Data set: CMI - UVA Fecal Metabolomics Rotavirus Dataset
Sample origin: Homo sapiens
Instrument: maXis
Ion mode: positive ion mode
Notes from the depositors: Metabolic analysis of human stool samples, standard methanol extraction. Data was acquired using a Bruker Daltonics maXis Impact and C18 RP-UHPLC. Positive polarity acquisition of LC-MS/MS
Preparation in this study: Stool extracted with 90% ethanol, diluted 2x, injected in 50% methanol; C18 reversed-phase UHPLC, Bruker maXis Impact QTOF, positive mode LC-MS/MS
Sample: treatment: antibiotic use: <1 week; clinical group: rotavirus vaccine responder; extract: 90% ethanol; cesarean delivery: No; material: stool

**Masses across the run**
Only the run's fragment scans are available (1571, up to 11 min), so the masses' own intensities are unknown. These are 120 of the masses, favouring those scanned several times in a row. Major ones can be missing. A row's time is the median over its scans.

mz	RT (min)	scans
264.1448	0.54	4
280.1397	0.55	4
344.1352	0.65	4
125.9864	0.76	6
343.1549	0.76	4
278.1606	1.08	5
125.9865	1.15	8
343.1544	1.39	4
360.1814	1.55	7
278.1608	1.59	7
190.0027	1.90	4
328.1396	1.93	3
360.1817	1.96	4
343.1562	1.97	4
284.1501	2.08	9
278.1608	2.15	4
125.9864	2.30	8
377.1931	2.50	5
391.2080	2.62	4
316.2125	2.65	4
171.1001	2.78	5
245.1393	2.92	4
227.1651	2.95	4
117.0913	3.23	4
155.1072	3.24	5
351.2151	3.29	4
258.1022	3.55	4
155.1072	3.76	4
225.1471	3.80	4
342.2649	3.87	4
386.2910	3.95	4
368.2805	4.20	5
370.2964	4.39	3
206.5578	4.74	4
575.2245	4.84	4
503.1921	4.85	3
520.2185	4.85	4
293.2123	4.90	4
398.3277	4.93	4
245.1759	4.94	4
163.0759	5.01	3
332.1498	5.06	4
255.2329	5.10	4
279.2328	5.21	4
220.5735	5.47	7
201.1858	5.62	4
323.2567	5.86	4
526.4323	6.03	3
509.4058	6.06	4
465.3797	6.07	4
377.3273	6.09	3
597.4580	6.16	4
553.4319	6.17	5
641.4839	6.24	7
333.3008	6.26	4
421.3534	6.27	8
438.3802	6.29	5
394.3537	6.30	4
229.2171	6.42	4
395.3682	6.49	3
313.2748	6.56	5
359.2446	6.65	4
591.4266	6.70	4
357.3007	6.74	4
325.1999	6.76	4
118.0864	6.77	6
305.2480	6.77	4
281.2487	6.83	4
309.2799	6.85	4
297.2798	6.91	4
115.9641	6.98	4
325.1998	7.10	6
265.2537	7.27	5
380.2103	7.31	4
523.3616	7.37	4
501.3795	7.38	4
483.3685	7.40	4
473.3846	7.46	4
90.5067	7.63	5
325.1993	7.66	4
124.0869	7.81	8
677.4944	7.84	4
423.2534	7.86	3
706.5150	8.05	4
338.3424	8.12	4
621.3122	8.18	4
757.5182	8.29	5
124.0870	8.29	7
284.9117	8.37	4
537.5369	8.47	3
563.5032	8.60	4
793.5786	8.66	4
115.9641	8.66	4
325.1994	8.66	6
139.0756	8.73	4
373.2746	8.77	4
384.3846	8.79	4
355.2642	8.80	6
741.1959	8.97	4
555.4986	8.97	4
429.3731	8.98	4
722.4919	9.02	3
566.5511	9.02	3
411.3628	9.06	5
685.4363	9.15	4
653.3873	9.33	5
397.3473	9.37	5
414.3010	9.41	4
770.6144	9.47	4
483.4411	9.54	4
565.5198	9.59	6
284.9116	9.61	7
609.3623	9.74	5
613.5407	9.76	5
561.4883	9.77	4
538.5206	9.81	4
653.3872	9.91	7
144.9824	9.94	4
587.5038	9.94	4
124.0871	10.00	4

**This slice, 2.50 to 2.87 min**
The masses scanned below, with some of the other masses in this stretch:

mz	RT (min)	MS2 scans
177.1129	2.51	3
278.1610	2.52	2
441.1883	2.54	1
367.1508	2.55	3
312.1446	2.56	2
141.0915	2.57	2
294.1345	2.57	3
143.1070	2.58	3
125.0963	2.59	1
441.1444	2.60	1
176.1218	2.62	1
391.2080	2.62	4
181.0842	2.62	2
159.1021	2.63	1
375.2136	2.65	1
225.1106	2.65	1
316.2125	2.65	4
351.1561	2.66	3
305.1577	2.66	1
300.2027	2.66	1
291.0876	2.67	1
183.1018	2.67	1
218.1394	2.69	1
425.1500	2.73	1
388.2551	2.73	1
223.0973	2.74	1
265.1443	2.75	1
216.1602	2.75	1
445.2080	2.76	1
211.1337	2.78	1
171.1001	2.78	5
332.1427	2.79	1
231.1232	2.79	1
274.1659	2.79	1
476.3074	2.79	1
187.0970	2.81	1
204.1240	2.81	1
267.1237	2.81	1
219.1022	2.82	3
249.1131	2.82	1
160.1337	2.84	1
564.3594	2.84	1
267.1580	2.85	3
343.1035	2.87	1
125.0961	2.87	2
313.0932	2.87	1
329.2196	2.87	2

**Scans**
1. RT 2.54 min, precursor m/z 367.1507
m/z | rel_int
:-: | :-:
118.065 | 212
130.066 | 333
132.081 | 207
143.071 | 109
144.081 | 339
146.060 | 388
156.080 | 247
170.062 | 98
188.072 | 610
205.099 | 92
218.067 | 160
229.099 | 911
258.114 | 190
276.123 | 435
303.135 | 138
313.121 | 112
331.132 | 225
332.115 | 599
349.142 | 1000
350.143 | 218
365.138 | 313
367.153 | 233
Composition C17H23N2O7+; not identified further.

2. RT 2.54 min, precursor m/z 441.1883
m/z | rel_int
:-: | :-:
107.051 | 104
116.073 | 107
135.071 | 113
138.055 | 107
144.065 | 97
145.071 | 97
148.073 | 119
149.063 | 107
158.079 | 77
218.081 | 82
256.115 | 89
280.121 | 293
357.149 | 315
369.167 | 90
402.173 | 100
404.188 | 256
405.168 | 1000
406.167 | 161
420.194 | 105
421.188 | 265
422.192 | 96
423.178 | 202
Ion C20H29N2O9+, likely [M+H]+ of C20H28N2O9; structure open. Class: Carboxylic acids and derivatives. A better scan would help confirm this.
Chance of each structure for C20H28N2O9 [M+H]+:
- O=C(CNC(Cc1ccc(O)cc1)C(=O)N1CCCC1C(=O)O)C(O)C(O)C(O)CO (in silico) (6%)
- O=C(O)C1CCCN1C(=O)C(Cc1ccc(O)cc1)NCC1(O)OC(CO)C(O)C1O (in silico) (5%)
- something else (89%)
Peak formulas, by exact mass:
- 138.055 = C7H8NO2+
- 218.081 = C12H12NO3+
- 280.121 = C17H16N2O2+•
- 369.167 = C17H25N2O7+
- 405.168 = C20H25N2O7+
- 423.178 = C20H27N2O8+

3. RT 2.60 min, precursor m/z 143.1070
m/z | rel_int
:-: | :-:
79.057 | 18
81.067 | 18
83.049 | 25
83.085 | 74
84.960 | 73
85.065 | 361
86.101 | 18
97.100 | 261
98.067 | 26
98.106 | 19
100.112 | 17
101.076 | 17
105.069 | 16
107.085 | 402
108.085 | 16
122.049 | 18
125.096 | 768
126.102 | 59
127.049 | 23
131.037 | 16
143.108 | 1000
Composition C8H15O2+; not identified further. A better scan would help confirm this.
Peak formulas, by exact mass:
- 83.085 = C6H11+
- 85.065 = C5H9O+
- 107.085 = C8H11+
- 125.096 = C8H13O+
- 143.108 = C8H15O2+ precursor

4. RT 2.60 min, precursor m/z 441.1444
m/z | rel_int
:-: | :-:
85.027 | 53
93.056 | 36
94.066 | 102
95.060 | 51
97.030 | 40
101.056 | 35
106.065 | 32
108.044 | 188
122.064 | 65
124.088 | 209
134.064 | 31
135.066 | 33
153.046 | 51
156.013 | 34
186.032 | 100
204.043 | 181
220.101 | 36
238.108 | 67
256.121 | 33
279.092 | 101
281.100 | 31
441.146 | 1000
[M+H]+ of C18H24N4O7S; best candidate, uncertain: Cc1cc(C)nc(NS(=O)(=O)c2ccc(NC3OC(CO)C(O)C(O)C3O)cc2)n1. Class: Benzene and substituted derivatives.
Chance of each structure for C18H24N4O7S [M+H]+:
- Cc1cc(C)nc(NS(=O)(=O)c2ccc(NC3OC(CO)C(O)C(O)C3O)cc2)n1 (67%)
- something else (33%)
Peak formulas, by exact mass:
- 94.066 = C6H8N+
- 95.060 = C5H7N2+
- 106.065 = C7H8N+
- 108.044 = C6H6NO+
- 122.064 = C4H12NOS+
- 124.088 = C6H10N3+
- 134.064 = C5H12NOS+
- 135.066 = C5H11O4+
- 186.032 = C11H6O3+•
- 220.101 = C9H18NO3S+
- 238.108 = C12H16NO4+
- 279.092 = C12H15N4O2S+
- 281.100 = C12H15N3O5+•
- 441.146 = C18H25N4O7S+ precursor

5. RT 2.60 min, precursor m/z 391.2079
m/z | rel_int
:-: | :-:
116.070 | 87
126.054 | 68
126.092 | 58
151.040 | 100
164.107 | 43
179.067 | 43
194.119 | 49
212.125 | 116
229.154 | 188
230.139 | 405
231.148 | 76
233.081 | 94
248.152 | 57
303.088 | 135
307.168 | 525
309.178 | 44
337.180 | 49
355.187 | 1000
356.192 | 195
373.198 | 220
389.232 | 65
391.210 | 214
Ion C17H31N2O8+, likely [M+H]+ of C17H30N2O8; structure open. Class: Carboxylic acids and derivatives.
Chance of each structure for C17H30N2O8 [M+H]+:
- CC(C)CC(NCC(=O)C(O)C(O)C(O)CO)C(=O)N1CCCC1C(=O)O (in silico) (17%)
- CCC(C)C(NCC(=O)C(O)C(O)C(O)CO)C(=O)N1CCCC1C(=O)O (in silico) (3%)
- something else (80%)
Peak formulas, by exact mass:
- 126.054 = C6H8NO2+
- 126.092 = C7H12NO+
- 151.040 = C8H7O3+
- 164.107 = C10H14NO+
- 179.067 = C5H11N2O5+
- 194.119 = C11H16NO2+
- 229.154 = C11H21N2O3+
- 230.139 = C11H20NO4+
- 231.148 = C14H19N2O+
- 355.187 = C17H27N2O6+
- 373.198 = C17H29N2O7+
- 391.210 = C17H31N2O8+ precursor

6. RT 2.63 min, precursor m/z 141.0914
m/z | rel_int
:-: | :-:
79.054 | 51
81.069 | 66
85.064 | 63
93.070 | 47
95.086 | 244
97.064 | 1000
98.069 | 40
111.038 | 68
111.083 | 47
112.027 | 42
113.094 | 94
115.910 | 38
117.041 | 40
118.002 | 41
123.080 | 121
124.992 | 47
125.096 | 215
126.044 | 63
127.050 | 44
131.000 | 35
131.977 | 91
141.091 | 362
Composition C8H13O2+; not identified further. A better scan would help confirm this.

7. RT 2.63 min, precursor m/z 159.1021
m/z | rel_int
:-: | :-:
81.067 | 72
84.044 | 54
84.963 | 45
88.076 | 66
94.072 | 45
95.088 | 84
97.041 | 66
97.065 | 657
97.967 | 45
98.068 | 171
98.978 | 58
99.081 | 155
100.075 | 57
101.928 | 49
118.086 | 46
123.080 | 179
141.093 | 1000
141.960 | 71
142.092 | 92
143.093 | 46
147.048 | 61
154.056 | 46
Composition C8H15O3+; not identified further. A better scan would help confirm this.

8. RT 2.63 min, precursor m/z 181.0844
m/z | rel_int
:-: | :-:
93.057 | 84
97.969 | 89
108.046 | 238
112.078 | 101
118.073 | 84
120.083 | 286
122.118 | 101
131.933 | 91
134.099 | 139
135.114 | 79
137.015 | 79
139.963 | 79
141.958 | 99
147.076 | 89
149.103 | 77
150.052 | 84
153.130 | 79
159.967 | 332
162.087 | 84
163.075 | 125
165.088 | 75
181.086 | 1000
Losses from the precursor: H2O to 163.075.

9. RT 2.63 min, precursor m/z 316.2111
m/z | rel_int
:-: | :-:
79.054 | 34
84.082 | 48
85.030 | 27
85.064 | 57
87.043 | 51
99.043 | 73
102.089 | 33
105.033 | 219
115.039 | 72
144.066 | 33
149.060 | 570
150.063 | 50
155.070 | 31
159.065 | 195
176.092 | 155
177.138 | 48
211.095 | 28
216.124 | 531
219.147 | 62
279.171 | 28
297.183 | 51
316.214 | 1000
Tentatively COC(=O)CCC(=O)OCCN1C(C)(C)CC(O)CC1(C)C or a related isomer (C16H29NO5, [M+H]+).
Chance of each structure for C16H29NO5 [M+H]+:
- COC(=O)CCC(=O)OCCN1C(C)(C)CC(O)CC1(C)C (41%)
- C=C(CC(=O)OC)OOCCN1C(C)(C)CC(O)CC1(C)C (7%)
- COC(=O)CCC(=O)OCCN1C(C)(C)CCC(O)C1(C)C (5%)
- something else (47%)
Peak formulas, by exact mass:
- 79.054 = C6H7+
- 85.064 = C5H9O+
- 87.043 = C4H7O2+
- 105.033 = C7H5O+
- 115.039 = C5H7O3+
- 144.066 = C6H10NO3+
- 149.060 = C9H9O2+
- 155.070 = C8H11O3+
- 159.065 = C7H11O4+
- 176.092 = C7H14NO4+
- 216.124 = C10H18NO4+
- 316.214 = C16H30NO5+ precursor

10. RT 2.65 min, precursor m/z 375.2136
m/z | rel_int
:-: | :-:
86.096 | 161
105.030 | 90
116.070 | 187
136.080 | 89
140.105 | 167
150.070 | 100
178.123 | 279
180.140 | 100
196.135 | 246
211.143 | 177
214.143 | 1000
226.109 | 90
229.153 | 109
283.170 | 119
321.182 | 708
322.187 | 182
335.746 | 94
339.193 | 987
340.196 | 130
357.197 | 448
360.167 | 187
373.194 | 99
Ion formula probably C17H31N2O7+. May be an in-source fragment.
Peak formulas, by exact mass:
- 86.096 = C5H12N+
- 105.030 = C2H5N2O3+
- 116.070 = C5H10NO2+
- 178.123 = C11H16NO+
- 214.143 = C11H20NO3+
- 321.182 = C17H25N2O4+
- 339.193 = C17H27N2O5+

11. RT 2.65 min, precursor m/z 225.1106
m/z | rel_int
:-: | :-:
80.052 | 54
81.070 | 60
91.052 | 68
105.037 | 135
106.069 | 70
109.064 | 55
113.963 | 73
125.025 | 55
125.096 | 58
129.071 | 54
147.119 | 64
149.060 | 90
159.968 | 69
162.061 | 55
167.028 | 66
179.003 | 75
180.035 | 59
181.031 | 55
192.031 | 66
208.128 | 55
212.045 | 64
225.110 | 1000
Ion formula probably C10H18NaO4+. Another ion of the same compound would help confirm this.

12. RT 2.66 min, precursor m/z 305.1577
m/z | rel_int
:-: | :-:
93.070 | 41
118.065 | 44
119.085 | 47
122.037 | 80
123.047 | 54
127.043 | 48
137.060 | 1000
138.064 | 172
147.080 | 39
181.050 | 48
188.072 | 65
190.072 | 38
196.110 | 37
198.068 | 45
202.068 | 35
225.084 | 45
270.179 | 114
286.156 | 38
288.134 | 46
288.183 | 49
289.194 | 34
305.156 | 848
[M+Na]+ of C12H26O7, probably Hexaethylene glycol, OCCOCCOCCOCCOCCOCCO. Another ion of the same compound would help confirm this.
Peak formulas, by exact mass:
- 93.070 = C7H9+
- 119.085 = C9H11+
- 137.060 = C8H9O2+
- 305.156 = C12H26NaO7+ precursor

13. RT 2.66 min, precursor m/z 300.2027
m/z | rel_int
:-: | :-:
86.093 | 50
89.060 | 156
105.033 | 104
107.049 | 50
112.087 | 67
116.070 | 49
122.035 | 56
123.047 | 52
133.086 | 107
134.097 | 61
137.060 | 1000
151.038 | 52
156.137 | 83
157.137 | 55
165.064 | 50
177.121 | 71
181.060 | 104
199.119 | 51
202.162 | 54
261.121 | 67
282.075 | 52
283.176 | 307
Appears at about the same time as scan 12, and the two masses fit one molecule, C12H26O7, as [M+Na]+ there and [M+NH4]+ here. [M+NH4]+ of C12H26O7, probably Hexaethylene glycol, OCCOCCOCCOCCOCCOCCO. Class: Organooxygen compounds. A better scan would help confirm this.
Chance of each structure for C12H26O7 [M+NH4]+:
- Hexaethylene glycol, OCCOCCOCCOCCOCCOCCO (88%)
- something else (12%)
Peak formulas, by exact mass:
- 89.060 = C4H9O2+
- 105.033 = C7H5O+
- 107.049 = C7H7O+
- 133.086 = C6H13O3+
- 137.060 = C8H9O2+
- 283.176 = C12H27O7+

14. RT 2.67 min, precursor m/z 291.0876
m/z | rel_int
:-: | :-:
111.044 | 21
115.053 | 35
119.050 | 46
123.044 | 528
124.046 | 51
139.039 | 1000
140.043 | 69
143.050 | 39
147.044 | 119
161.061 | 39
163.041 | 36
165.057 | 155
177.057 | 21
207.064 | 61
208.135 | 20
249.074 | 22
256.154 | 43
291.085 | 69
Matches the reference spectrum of epicatechin. Formula C15H14O6, ion [M+H]+, structure Oc1cc(O)c2c(c1)OC(c1ccc(O)c(O)c1)C(O)C2. Alternative with the same formula: 3`,4,4`,5,7-Pentahydroxyflavan (Oc1cc(O)c2c(c1)OC(c1ccc(O)c(O)c1)CC2O). Belongs to Flavonoids.
Peak formulas, by exact mass:
- 111.044 = C6H7O2+
- 119.050 = C8H7O+
- 123.044 = C7H7O2+
- 139.039 = C7H7O3+
- 143.050 = C10H7O+
- 147.044 = C9H7O2+
- 207.064 = C11H11O4+
- 291.085 = C15H15O6+ precursor

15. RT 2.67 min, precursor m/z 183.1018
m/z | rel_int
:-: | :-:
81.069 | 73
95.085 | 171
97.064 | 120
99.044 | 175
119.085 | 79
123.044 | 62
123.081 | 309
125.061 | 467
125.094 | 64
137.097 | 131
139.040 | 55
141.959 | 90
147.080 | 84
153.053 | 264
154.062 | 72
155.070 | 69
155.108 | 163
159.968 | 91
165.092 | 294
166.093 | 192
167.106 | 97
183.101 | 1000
Composition C10H15O3+; not identified further. A better scan would help confirm this.

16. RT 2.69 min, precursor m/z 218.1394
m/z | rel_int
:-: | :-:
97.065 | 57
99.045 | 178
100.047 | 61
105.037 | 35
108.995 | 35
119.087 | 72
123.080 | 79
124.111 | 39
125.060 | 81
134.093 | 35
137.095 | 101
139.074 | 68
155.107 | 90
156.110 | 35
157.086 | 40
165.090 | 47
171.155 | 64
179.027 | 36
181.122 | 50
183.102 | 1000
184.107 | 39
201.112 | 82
Ion C10H20NO4+, likely [M+NH4]+ of C10H16O4; structure open.
Chance of each structure for C10H16O4 [M+NH4]+:
- 6,9-dioxo-decanoic acid, CC(=O)CCC(=O)CCCCC(=O)O (17%)
- something else (83%)
Peak formulas, by exact mass:
- 97.065 = C6H9O+
- 99.045 = C5H7O2+
- 123.080 = C8H11O+
- 125.060 = C7H9O2+
- 155.107 = C9H15O2+
- 157.086 = C8H13O3+
- 183.102 = C10H15O3+
- 201.112 = C10H17O4+

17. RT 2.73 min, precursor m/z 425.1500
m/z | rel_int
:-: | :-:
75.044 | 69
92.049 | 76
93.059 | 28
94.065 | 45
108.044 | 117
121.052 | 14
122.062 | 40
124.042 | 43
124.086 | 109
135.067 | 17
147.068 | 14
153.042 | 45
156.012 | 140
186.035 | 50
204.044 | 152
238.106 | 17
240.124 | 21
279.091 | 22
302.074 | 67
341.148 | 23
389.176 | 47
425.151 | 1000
Ion C18H25N4O6S+, likely [M+H]+ of C18H24N4O6S; structure open.
Chance of each structure for C18H24N4O6S [M+H]+:
- Cc1cc(C)nc(NS(=O)(=O)c2ccc(NC3OC(C)C(O)C(O)C3O)cc2)n1 (in silico) (13%)
- something else (87%)
Peak formulas, by exact mass:
- 75.044 = C3H7O2+
- 92.049 = C6H6N+
- 94.065 = C6H8N+
- 108.044 = C6H6NO+
- 124.086 = C6H10N3+
- 135.067 = C6H7N4+
- 147.068 = C7H7N4+
- 153.042 = C7H7NO3+•
- 156.012 = C6H6NO2S+
- 186.035 = C8H10O3S+•
- 238.106 = C10H14N4O3+•
- 240.124 = C12H18NO4+
- 279.091 = C12H15N4O2S+
- 425.151 = C18H25N4O6S+ precursor

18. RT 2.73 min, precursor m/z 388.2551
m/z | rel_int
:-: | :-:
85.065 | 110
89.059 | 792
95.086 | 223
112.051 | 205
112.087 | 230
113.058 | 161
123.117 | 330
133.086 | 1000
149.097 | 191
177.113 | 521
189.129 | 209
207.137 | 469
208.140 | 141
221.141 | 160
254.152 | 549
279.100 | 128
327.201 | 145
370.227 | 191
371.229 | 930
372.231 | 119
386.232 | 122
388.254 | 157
[M+NH4]+ of C16H34O9, probably Octaethylene glycol, OCCOCCOCCOCCOCCOCCOCCOCCO.
Chance of each structure for C16H34O9 [M+NH4]+:
- Octaethylene glycol, OCCOCCOCCOCCOCCOCCOCCOCCO (83%)
- something else (17%)
Peak formulas, by exact mass:
- 85.065 = C5H9O+
- 89.059 = C4H9O2+
- 95.086 = C7H11+
- 123.117 = C9H15+
- 133.086 = C6H13O3+
- 177.113 = C8H17O4+
- 254.152 = C14H22O4+•
- 327.201 = C14H31O8+
- 371.229 = C16H35O9+
- 388.254 = C16H38NO9+ precursor

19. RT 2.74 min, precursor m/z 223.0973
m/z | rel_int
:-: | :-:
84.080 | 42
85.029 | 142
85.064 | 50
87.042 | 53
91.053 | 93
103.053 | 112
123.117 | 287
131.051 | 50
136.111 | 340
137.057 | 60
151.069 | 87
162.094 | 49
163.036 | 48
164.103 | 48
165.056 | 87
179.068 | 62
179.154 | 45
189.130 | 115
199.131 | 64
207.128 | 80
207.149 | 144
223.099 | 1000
By mass alone: 136.111 C9H14N+, 85.029 C4H5O2+.

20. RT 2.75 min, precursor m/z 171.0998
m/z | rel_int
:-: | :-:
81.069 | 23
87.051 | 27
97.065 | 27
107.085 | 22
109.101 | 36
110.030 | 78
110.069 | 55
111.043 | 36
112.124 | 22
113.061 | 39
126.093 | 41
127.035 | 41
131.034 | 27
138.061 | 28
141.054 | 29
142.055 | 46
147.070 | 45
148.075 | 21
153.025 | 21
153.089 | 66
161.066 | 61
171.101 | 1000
Losses from the precursor: H2O to 153.089. By mass alone: 113.061 C6H9O2+, 109.101 C8H13+, 107.085 C8H11+, 97.065 C6H9O+.

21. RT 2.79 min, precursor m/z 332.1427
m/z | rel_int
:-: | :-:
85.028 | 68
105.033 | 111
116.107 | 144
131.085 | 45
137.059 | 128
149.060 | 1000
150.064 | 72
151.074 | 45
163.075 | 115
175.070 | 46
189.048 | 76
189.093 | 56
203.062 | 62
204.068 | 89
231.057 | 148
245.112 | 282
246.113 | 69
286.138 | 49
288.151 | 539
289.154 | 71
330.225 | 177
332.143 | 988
Ion C17H19FN3O3+, likely [M+H]+ of C17H18FN3O3; structure open.
Peak formulas, by exact mass:
- 85.028 = C4H5O2+
- 105.033 = C7H5O+
- 116.107 = C6H14NO+
- 131.085 = C10H11+
- 149.060 = C9H9O2+
- 163.075 = C10H11O2+
- 189.093 = C9H14FO3+
- 203.062 = C11H8FN2O+
- 231.057 = C12H8FN2O2+
- 288.151 = C16H19FN3O+
- 332.143 = C17H19FN3O3+ precursor

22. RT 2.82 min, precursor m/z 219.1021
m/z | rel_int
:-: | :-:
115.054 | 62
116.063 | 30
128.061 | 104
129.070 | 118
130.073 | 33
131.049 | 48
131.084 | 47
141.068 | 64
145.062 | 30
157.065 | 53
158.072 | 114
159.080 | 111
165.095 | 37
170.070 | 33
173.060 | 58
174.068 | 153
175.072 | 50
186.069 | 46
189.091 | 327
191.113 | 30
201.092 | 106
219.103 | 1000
Composition C13H15O3+; not identified further.
Peak formulas, by exact mass:
- 115.054 = C9H7+
- 128.061 = C10H8+•
- 129.070 = C10H9+
- 131.049 = C9H7O+
- 157.065 = C11H9O+
- 158.072 = C11H10O+•
- 159.080 = C11H11O+
- 173.060 = C11H9O2+
- 174.068 = C11H10O2+•
- 189.091 = C12H13O2+
- 201.092 = C13H13O2+
- 219.103 = C13H15O3+ precursor

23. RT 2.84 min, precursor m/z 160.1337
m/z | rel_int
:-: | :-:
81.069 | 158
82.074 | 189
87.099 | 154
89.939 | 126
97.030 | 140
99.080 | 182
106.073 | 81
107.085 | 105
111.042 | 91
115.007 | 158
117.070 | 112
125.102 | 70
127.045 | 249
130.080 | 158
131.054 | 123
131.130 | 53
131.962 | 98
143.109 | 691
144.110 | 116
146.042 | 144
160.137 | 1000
By mass alone: 131.130 C5H15N4+.

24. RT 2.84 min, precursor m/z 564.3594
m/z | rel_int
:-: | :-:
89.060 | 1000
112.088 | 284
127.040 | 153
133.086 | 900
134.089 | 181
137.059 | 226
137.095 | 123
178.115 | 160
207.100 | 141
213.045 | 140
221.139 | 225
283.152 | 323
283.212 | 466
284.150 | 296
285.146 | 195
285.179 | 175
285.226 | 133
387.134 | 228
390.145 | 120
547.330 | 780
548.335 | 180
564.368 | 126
Composition C24H54NO13+; not identified further. Class: Organooxygen compounds.
Peak formulas, by exact mass:
- 89.060 = C4H9O2+
- 127.040 = C6H7O3+
- 133.086 = C6H13O3+
- 221.139 = C10H21O5+
- 284.150 = C14H22NO5+
- 547.330 = C24H51O13+

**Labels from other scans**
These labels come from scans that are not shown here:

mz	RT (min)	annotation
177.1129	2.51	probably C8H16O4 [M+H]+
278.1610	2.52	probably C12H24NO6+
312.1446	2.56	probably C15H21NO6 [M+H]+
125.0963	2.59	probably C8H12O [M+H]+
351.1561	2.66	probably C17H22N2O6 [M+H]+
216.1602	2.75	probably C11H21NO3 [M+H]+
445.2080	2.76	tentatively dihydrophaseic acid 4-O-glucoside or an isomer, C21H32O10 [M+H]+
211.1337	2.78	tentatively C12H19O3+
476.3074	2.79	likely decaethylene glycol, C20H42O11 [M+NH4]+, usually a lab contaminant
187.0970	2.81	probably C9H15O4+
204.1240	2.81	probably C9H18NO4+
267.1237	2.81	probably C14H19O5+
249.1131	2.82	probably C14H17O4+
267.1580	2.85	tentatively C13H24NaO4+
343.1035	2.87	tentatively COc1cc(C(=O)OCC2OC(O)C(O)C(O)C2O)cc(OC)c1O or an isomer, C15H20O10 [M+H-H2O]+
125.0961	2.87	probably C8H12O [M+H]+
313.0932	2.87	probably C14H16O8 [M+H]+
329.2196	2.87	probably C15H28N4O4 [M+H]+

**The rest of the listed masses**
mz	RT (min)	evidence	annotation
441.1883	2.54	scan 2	probably C20H28N2O9 [M+H]+
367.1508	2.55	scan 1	probably C17H23N2O7+
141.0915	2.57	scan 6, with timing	probably [M+H-2H2O]+ of the molecule that gives 177.1129 (C8H16O4)
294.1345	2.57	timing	probably [M+H-H2O]+ of the molecule that gives 312.1446 (C15H21NO6)
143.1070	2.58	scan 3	probably C8H15O2+
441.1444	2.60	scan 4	tentatively Cc1cc(C)nc(NS(=O)(=O)c2ccc(NC3OC(CO)C(O)C(O)C3O)cc2)n1, C18H24N4O7S [M+H]+
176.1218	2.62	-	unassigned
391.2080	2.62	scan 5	probably C17H30N2O8 [M+H]+
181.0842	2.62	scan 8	unassigned
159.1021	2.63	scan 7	probably C8H15O3+
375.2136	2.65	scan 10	tentatively C17H31N2O7+
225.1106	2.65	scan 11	tentatively C10H18NaO4+
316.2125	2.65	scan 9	tentatively COC(=O)CCC(=O)OCCN1C(C)(C)CC(O)CC1(C)C or an isomer, C16H29NO5 [M+H]+, usually a lab contaminant
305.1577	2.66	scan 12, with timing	probably [M+Na]+ of the molecule that gives 300.2027 (likely Hexaethylene glycol), usually a lab contaminant
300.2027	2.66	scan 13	likely Hexaethylene glycol, C12H26O7 [M+NH4]+, usually a lab contaminant
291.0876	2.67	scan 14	putatively epicatechin or an isomer, C15H14O6 [M+H]+
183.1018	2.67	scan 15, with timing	probably [M+H-H2O]+ of the molecule that gives 218.1394 (C10H16O4)
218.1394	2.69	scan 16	probably C10H16O4 [M+NH4]+
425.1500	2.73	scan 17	probably C18H24N4O6S [M+H]+
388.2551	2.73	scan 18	likely Octaethylene glycol, C16H34O9 [M+NH4]+, usually a lab contaminant
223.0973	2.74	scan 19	unassigned
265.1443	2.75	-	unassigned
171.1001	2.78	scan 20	unassigned
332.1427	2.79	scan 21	probably C17H18FN3O3 [M+H]+
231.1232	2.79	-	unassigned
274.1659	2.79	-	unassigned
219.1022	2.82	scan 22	C13H15O3+
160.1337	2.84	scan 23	unassigned
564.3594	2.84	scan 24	C24H54NO13+

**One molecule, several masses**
- At 2.51 min, 2 masses probably come from one molecule, C8H16O4: 177.1129 [M+H]+ and 141.0915 [M+H-2H2O]+.
- At 2.56 min, 2 masses probably come from one molecule, C15H21NO6: 312.1446 [M+H]+ and 294.1345 [M+H-H2O]+.
- At 2.66 min, 2 masses probably come from one molecule, likely Hexaethylene glycol (C12H26O7), usually a lab contaminant: 300.2027 [M+NH4]+ and 305.1577 [M+Na]+.
- At 2.69 min, 2 masses probably come from one molecule, C10H16O4: 218.1394 [M+NH4]+ and 183.1018 [M+H-H2O]+.